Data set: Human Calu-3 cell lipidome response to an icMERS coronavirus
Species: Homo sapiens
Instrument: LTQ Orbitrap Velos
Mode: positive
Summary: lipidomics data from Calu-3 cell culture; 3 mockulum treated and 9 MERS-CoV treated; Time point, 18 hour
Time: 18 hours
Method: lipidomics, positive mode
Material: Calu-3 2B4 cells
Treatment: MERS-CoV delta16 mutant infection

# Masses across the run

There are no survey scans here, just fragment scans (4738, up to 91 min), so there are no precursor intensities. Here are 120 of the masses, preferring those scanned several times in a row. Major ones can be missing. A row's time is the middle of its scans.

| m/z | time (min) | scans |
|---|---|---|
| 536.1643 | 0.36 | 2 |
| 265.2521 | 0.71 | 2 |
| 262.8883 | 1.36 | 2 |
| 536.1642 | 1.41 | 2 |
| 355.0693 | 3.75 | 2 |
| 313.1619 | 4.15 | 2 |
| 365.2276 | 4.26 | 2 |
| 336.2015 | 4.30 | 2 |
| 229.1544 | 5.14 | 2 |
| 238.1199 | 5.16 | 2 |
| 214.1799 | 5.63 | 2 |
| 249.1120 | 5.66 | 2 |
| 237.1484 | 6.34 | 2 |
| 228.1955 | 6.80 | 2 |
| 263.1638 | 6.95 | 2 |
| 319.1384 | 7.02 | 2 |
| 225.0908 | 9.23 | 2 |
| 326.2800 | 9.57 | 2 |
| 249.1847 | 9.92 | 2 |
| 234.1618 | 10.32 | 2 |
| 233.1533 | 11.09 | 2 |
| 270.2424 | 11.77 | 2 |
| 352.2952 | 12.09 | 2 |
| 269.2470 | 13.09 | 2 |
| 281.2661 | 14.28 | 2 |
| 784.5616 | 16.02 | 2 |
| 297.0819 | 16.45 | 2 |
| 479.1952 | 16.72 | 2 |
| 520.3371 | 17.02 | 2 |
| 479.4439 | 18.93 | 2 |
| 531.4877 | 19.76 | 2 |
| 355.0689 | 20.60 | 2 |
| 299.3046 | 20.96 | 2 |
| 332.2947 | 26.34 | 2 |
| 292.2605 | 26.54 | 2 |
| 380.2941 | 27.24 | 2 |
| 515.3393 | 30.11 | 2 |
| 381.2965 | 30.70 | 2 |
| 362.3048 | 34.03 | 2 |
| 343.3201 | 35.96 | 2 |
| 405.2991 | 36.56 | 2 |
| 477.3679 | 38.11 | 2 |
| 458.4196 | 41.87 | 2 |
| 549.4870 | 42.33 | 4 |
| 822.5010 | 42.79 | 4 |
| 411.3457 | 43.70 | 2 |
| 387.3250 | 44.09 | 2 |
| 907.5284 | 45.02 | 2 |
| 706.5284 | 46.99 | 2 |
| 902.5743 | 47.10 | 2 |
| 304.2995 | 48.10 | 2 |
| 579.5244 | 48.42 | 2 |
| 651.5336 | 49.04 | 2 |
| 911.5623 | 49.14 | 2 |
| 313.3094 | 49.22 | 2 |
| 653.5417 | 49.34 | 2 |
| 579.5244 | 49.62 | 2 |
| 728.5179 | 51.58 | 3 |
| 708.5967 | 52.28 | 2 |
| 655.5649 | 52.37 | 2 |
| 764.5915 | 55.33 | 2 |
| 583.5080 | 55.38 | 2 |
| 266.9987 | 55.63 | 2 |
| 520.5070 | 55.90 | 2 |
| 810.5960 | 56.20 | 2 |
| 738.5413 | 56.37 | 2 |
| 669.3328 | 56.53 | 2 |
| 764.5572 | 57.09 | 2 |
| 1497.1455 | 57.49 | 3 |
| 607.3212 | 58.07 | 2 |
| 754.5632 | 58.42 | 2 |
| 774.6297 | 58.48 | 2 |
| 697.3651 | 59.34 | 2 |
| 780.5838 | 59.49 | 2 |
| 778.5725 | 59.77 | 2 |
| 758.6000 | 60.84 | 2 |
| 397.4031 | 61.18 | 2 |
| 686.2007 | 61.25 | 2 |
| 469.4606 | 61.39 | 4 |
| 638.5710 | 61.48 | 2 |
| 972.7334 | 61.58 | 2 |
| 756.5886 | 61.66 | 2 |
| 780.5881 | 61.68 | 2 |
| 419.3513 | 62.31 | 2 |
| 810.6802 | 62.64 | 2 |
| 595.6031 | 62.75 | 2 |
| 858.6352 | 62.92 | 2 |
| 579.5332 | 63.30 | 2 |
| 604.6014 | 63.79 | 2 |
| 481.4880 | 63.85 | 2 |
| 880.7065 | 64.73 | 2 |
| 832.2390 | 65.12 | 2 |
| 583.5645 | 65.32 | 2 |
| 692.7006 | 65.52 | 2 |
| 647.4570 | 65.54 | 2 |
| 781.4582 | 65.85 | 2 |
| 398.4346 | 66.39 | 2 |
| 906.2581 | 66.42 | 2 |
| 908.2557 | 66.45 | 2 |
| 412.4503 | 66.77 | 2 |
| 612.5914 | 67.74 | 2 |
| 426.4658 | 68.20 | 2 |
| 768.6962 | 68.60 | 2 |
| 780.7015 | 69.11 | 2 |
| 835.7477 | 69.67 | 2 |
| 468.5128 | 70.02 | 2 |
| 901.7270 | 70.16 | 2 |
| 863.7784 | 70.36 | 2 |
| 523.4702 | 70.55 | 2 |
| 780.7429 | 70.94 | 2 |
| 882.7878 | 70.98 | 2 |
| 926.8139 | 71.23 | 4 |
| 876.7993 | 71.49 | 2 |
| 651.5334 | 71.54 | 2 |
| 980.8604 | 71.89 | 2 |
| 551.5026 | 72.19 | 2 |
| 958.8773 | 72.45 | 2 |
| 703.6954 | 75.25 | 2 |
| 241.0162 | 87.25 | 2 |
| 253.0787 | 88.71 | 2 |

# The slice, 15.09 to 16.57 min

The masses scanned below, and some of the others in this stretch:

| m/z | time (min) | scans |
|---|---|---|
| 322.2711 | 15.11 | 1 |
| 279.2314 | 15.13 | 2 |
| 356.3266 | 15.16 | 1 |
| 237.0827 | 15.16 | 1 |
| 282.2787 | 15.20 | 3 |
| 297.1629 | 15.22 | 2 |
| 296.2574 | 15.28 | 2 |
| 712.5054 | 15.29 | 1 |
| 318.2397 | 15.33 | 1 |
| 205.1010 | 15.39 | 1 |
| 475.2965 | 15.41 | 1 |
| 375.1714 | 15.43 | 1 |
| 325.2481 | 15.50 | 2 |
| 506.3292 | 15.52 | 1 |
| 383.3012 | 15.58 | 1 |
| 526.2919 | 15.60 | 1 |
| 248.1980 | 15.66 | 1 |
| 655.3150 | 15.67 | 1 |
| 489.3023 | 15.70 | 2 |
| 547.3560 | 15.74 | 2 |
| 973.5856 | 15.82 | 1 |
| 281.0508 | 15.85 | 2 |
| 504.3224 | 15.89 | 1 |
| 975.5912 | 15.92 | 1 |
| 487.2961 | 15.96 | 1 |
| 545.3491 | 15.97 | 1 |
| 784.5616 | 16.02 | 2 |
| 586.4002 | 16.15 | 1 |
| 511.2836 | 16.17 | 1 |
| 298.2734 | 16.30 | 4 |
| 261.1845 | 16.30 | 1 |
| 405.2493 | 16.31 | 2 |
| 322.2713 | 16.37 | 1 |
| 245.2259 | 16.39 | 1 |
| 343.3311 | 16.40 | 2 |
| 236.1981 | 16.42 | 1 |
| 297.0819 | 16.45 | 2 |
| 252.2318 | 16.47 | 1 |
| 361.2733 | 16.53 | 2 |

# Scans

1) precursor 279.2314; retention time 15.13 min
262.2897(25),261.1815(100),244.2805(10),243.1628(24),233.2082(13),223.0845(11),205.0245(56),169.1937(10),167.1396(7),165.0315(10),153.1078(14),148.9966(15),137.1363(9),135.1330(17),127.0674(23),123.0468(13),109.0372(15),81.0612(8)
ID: The ion is C18H31O2+. This scan alone may not settle the call. Much of the strong signal is not assigned to this ion.

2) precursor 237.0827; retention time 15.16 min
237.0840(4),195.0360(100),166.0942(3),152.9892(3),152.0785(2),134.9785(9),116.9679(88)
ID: Likely inorganic or metal-containing ion.

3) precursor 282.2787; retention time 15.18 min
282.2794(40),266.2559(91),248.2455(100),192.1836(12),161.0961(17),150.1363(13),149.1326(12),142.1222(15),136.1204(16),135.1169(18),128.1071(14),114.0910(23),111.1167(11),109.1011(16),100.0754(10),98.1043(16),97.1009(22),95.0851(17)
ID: The ion is C18H36NO+. Much of the strong signal is not assigned to this ion.

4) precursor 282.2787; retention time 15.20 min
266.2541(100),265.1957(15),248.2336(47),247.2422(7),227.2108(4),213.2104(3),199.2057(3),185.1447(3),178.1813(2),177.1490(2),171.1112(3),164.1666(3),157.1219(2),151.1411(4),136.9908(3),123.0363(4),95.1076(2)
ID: Tentative composition C18H36NO+. Much of the strong signal is not assigned to this ion.

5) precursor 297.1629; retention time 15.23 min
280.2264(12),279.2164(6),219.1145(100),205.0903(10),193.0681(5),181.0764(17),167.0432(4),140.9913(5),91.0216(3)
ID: The ion is C23H21+. This scan alone may not settle the call. Much of the strong signal is not assigned to this ion.

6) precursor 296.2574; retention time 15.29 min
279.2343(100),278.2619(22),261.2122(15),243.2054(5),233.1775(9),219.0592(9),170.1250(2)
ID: The ion is C18H34NO2+. This scan alone may not settle the call.

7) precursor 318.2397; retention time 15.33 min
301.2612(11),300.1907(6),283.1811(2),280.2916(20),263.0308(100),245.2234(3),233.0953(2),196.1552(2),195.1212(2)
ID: The ion is C18H33NNaO2+. This ion alone may not settle the call. Much of the strong signal is not assigned to this ion.

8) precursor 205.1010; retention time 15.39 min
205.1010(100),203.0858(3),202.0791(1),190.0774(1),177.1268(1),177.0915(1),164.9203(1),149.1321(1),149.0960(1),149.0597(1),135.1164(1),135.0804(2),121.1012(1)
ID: Tentative composition C16H13+. This spectrum alone may not be enough to confirm it.

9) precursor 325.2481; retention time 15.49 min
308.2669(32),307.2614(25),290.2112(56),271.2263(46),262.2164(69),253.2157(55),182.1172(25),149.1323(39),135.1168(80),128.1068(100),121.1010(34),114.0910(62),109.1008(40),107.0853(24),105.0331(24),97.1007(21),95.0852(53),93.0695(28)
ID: Tentative composition C18H33N2O3+. This scan alone may not settle the call.
Peak formulas, by exact mass:
- 290.2112 C18H28NO2+ loss of H2O + NH3
- 271.2263 C16H31O3+ loss of C2H2N2
- 262.2164 C17H28NO+ loss of CH5NO2
- 253.2157 C16H29O2+ loss of C2H4N2O
- 182.1172 C10H16NO2+
- 149.1323 C11H17+
- 135.1168 C10H15+
- 128.1068 C7H14NO+
- 121.1010 C9H13+
- 114.0910 C6H12NO+
- 109.1008 C8H13+
- 107.0853 C8H11+
- 105.0331 C7H5O+
- 97.1007 C7H13+
- 95.0852 C7H11+
- 93.0695 C7H9+

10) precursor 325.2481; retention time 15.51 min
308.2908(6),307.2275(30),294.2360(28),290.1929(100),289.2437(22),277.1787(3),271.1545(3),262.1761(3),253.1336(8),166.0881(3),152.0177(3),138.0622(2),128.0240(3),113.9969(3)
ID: Tentative composition C18H33N2O3+. This scan alone may not settle the call. Much of the strong signal is not assigned to this ion.

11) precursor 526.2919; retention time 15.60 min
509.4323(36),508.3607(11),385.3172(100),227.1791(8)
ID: Tentative composition C27H45NO7P+. This scan alone may not settle the call.

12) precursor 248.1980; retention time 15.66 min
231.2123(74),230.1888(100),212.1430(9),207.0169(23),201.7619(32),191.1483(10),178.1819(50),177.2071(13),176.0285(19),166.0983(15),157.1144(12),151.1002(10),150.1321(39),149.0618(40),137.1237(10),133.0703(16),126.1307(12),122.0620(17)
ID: The ion is C14H27NNaO+. This ion alone may not settle the call. Much of the strong signal is not assigned to this ion.

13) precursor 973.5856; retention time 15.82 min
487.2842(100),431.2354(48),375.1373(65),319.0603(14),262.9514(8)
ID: Tentative composition C58H87O8P2+. This scan alone may not settle the call.
Peak formulas, by exact mass:
- 487.2842 C32H39O4+
- 375.1373 C27H19O2+
- 319.0603 C19H11O5+
- 262.9514 C7H5O7P2+

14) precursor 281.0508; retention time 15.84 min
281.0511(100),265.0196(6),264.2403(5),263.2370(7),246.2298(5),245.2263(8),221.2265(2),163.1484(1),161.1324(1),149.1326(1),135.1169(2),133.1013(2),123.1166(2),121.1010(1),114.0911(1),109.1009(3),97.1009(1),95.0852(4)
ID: No confident formula. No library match.

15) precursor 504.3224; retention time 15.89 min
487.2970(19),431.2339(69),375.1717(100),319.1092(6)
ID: Tentative composition C29H47NO4P+.
Ranked candidates for C29H43O4P [M+NH4]+:
- CC(C)(C)c1cc2c(c(C(C)(C)C)c1)OP(=O)(O)Oc1c(cc(C(C)(C)C)cc1C(C)(C)C)C2: 0.47
- none of these: 0.53
Peak formulas, by exact mass:
- 487.2970 C29H44O4P+ loss of NH3
- 431.2339 C25H36O4P+ loss of C4H11N
- 375.1717 C21H28O4P+
- 319.1092 C17H20O4P+

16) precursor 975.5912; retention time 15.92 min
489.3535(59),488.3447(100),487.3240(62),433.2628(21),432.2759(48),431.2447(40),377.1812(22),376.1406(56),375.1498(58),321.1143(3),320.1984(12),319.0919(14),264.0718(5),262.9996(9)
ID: Tentative composition C58H87O8P2+. The selected precursor is its M+2 isotope peak.

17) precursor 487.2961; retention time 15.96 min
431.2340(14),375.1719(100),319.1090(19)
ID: [M+H]+ of C29H43O4P; best candidate, uncertain: CC(C)(C)c1cc2c(c(C(C)(C)C)c1)OP(=O)(O)Oc1c(cc(C(C)(C)C)cc1C(C)(C)C)C2. Likely class: Organic phosphoric acids and derivatives.
Ranked candidates for C29H43O4P [M+H]+:
- CC(C)(C)c1cc2c(c(C(C)(C)C)c1)OP(=O)(O)Oc1c(cc(C(C)(C)C)cc1C(C)(C)C)C2: 0.54
- CC(C)(C)c1ccc2c(C(C)(C)C)c1Cc1c(C(C)(C)C)ccc(c1C(C)(C)C)OP(=O)(O)O2: 0.04
- COP1(=O)Oc2c(cc(C(C)(C)C)cc2C(C)(C)C)-c2cc(C(C)(C)C)cc(C(C)(C)C)c2O1: 0.04
- CC(C)(C)c1cc2c(c(C(C)(C)C)c1)Cc1c(cc(C(C)(C)C)cc1C(C)(C)C)OP(=O)(O)O2: 0.04
- none of these: 0.34
Peak formulas, by exact mass:
- 431.2340 C25H36O4P+ loss of C4H8
- 375.1719 C21H28O4P+
- 319.1090 C17H20O4P+

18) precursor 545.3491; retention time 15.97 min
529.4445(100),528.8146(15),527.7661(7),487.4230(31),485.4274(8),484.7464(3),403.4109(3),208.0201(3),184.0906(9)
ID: Tentative composition C31H50N2O4P+. This ion alone may not settle the call. Much of the strong signal is not assigned to this ion.

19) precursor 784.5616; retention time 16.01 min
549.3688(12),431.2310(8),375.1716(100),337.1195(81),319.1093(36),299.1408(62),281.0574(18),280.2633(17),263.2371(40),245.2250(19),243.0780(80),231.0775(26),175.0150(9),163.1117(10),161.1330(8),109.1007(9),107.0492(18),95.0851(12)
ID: Fragments with one fitting formula: 163.1117 C11H15O+, 161.1330 C12H17+, 109.1007 C8H13+, 107.0492 C7H7O+, 95.0851 C7H11+. No confident formula. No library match.

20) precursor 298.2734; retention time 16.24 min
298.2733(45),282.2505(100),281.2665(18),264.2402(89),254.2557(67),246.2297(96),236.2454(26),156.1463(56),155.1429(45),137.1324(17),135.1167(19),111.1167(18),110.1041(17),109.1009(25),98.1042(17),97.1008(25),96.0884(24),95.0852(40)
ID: Tentative composition C18H36NO2+. Much of the strong signal is not assigned to this ion.

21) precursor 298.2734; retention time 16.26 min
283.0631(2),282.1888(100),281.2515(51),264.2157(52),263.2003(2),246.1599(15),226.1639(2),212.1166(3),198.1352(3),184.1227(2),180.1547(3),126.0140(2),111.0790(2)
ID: Tentative composition C18H36NO2+. Much of the strong signal is not assigned to this ion.

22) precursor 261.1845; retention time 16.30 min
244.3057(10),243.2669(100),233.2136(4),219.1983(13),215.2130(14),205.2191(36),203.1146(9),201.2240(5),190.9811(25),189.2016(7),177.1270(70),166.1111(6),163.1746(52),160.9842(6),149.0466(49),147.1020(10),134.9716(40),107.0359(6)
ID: Tentative composition C17H25O2+. This scan alone may not settle the call. Much of the strong signal is not assigned to this ion.

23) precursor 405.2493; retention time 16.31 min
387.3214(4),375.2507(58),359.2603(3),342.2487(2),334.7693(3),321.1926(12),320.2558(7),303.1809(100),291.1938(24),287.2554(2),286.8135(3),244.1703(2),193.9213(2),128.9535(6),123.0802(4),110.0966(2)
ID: Ranked ion formulas (unconfirmed): C21H33N4O4+, score 0.16. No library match.

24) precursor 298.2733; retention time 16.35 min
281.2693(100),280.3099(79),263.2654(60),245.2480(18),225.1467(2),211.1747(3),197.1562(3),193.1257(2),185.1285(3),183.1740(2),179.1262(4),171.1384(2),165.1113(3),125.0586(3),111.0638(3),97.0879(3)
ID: Tentative composition C18H36NO2+. Much of the strong signal is not assigned to this ion.

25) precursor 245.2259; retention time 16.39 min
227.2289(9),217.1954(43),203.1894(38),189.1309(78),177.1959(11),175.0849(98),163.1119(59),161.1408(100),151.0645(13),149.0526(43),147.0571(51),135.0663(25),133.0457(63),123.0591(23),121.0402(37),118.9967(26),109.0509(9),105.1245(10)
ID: The ion is C18H29+. This scan alone may not settle the call. Much of the strong signal is not assigned to this ion.

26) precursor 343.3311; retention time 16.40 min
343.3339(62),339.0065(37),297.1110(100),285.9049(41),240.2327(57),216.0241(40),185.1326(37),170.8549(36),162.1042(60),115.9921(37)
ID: Tentative composition C20H43N2O2+. This scan alone may not settle the call.

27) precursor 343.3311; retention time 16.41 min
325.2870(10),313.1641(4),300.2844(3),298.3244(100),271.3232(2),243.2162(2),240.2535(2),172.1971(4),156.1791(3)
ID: Tentative composition C20H43N2O2+. This scan alone may not settle the call.

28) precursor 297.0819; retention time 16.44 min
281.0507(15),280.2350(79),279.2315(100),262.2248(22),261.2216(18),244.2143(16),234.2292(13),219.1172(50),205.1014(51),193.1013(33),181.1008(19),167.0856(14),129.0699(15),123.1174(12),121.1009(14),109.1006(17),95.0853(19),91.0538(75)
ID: Fragments with one fitting formula: 95.0853 C7H11+, 91.0538 C7H7+. Often a marker: 91.0538 (benzyl or tropylium); isomers are possible. No confident formula. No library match.

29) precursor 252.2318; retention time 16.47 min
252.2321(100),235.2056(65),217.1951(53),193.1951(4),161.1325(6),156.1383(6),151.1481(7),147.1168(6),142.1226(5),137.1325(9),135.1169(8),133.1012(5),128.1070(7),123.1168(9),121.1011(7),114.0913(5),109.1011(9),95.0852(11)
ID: C16H30NO+; most likely C16H29NO as [M+H]+. No structure assigned. Likely class: Fatty Acyls.
Peak formulas, by exact mass:
- 252.2321 precursor
- 235.2056 C16H27O+ loss of NH3
- 217.1951 C16H25+ loss of H2O + NH3
- 193.1951 C14H25+ loss of C2H5NO
- 156.1383 C9H18NO+ loss of C7H12
- 151.1481 C11H19+
- 142.1226 C8H16NO+
- 137.1325 C10H17+
- 135.1169 C10H15+
- 133.1012 C10H13+
- 128.1070 C7H14NO+
- 123.1168 C9H15+
- 121.1011 C9H13+
- 114.0913 C6H12NO+
- 109.1011 C8H13+
- 95.0852 C7H11+

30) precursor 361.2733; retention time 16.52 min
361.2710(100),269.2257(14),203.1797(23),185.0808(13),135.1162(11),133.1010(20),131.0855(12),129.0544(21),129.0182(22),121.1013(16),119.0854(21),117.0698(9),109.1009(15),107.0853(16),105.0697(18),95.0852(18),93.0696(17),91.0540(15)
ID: Fragments with one fitting formula: 135.1162 C10H15+, 133.1010 C10H13+, 131.0855 C10H11+, 129.0544 C6H9O3+, 129.0182 C5H5O4+, 121.1013 C9H13+, 119.0854 C9H11+, 117.0698 C9H9+, 109.1009 C8H13+, 107.0853 C8H11+, 105.0697 C8H9+, 95.0852 C7H11+, 93.0696 C7H9+, 91.0540 C7H7+. Often a marker: 91.0540 (benzyl or tropylium); isomers are possible. No confident formula. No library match.

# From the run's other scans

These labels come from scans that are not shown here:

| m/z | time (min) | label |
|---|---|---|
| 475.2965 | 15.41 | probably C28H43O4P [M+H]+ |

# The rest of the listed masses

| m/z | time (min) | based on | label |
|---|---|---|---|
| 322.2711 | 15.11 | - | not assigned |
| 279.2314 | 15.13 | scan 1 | probably C18H31O2+ (the spectrum may be mixed) |
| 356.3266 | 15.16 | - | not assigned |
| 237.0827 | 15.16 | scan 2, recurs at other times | probably an inorganic or metal-containing ion (perhaps background, or a peak's tail) |
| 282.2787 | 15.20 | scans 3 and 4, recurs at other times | probably C18H36NO+ (the spectrum may be mixed) (perhaps background, or a peak's tail) |
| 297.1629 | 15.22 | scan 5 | probably C23H21+ (the spectrum may be mixed) |
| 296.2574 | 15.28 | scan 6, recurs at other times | probably C18H34NO2+ (perhaps background, or a peak's tail) |
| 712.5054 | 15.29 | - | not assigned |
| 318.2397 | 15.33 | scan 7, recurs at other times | probably C18H33NNaO2+ (the spectrum may be mixed) (perhaps background, or a peak's tail) |
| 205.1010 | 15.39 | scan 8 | tentatively C16H13+ |
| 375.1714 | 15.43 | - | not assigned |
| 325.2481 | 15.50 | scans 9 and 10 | tentatively C18H33N2O3+ |
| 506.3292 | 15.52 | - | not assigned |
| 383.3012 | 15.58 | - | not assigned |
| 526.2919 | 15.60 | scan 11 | tentatively C27H45NO7P+ |
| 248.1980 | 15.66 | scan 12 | probably C14H27NNaO+ (the spectrum may be mixed) |
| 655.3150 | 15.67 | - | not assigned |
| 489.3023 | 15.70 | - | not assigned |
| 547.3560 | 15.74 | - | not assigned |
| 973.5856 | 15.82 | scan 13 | tentatively C58H87O8P2+ |
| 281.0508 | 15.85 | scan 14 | not assigned |
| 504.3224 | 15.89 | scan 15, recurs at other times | tentatively C29H47NO4P+ (perhaps background, or a peak's tail) |
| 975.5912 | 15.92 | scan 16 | perhaps an isotope peak of C58H87O8P2+ |
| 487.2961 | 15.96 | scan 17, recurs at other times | tentatively CC(C)(C)c1cc2c(c(C(C)(C)C)c1)OP(=O)(O)Oc1c(cc(C(C)(C)C)cc1C(C)(C)C)C2, C29H43O4P [M+H]+, usually a lab contaminant (perhaps background, or a peak's tail) |
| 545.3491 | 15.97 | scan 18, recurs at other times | tentatively C31H50N2O4P+ (the spectrum may be mixed) (perhaps background, or a peak's tail) |
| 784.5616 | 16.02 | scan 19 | not assigned |
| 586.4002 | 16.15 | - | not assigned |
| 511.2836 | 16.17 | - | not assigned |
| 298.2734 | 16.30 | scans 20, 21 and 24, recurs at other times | tentatively C18H36NO2+ (the spectrum may be mixed) (perhaps background, or a peak's tail) |
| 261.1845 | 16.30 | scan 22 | tentatively C17H25O2+ (the spectrum may be mixed) |
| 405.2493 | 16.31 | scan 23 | not assigned |
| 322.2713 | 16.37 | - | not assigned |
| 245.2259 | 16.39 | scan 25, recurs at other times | probably C18H29+ (the spectrum may be mixed) (perhaps background, or a peak's tail) |
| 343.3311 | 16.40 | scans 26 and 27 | tentatively C20H43N2O2+ |
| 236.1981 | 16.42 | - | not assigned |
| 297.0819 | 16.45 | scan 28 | not assigned |
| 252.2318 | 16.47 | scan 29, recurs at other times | probably C16H29NO [M+H]+ (perhaps background, or a peak's tail) |
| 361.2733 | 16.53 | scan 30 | not assigned |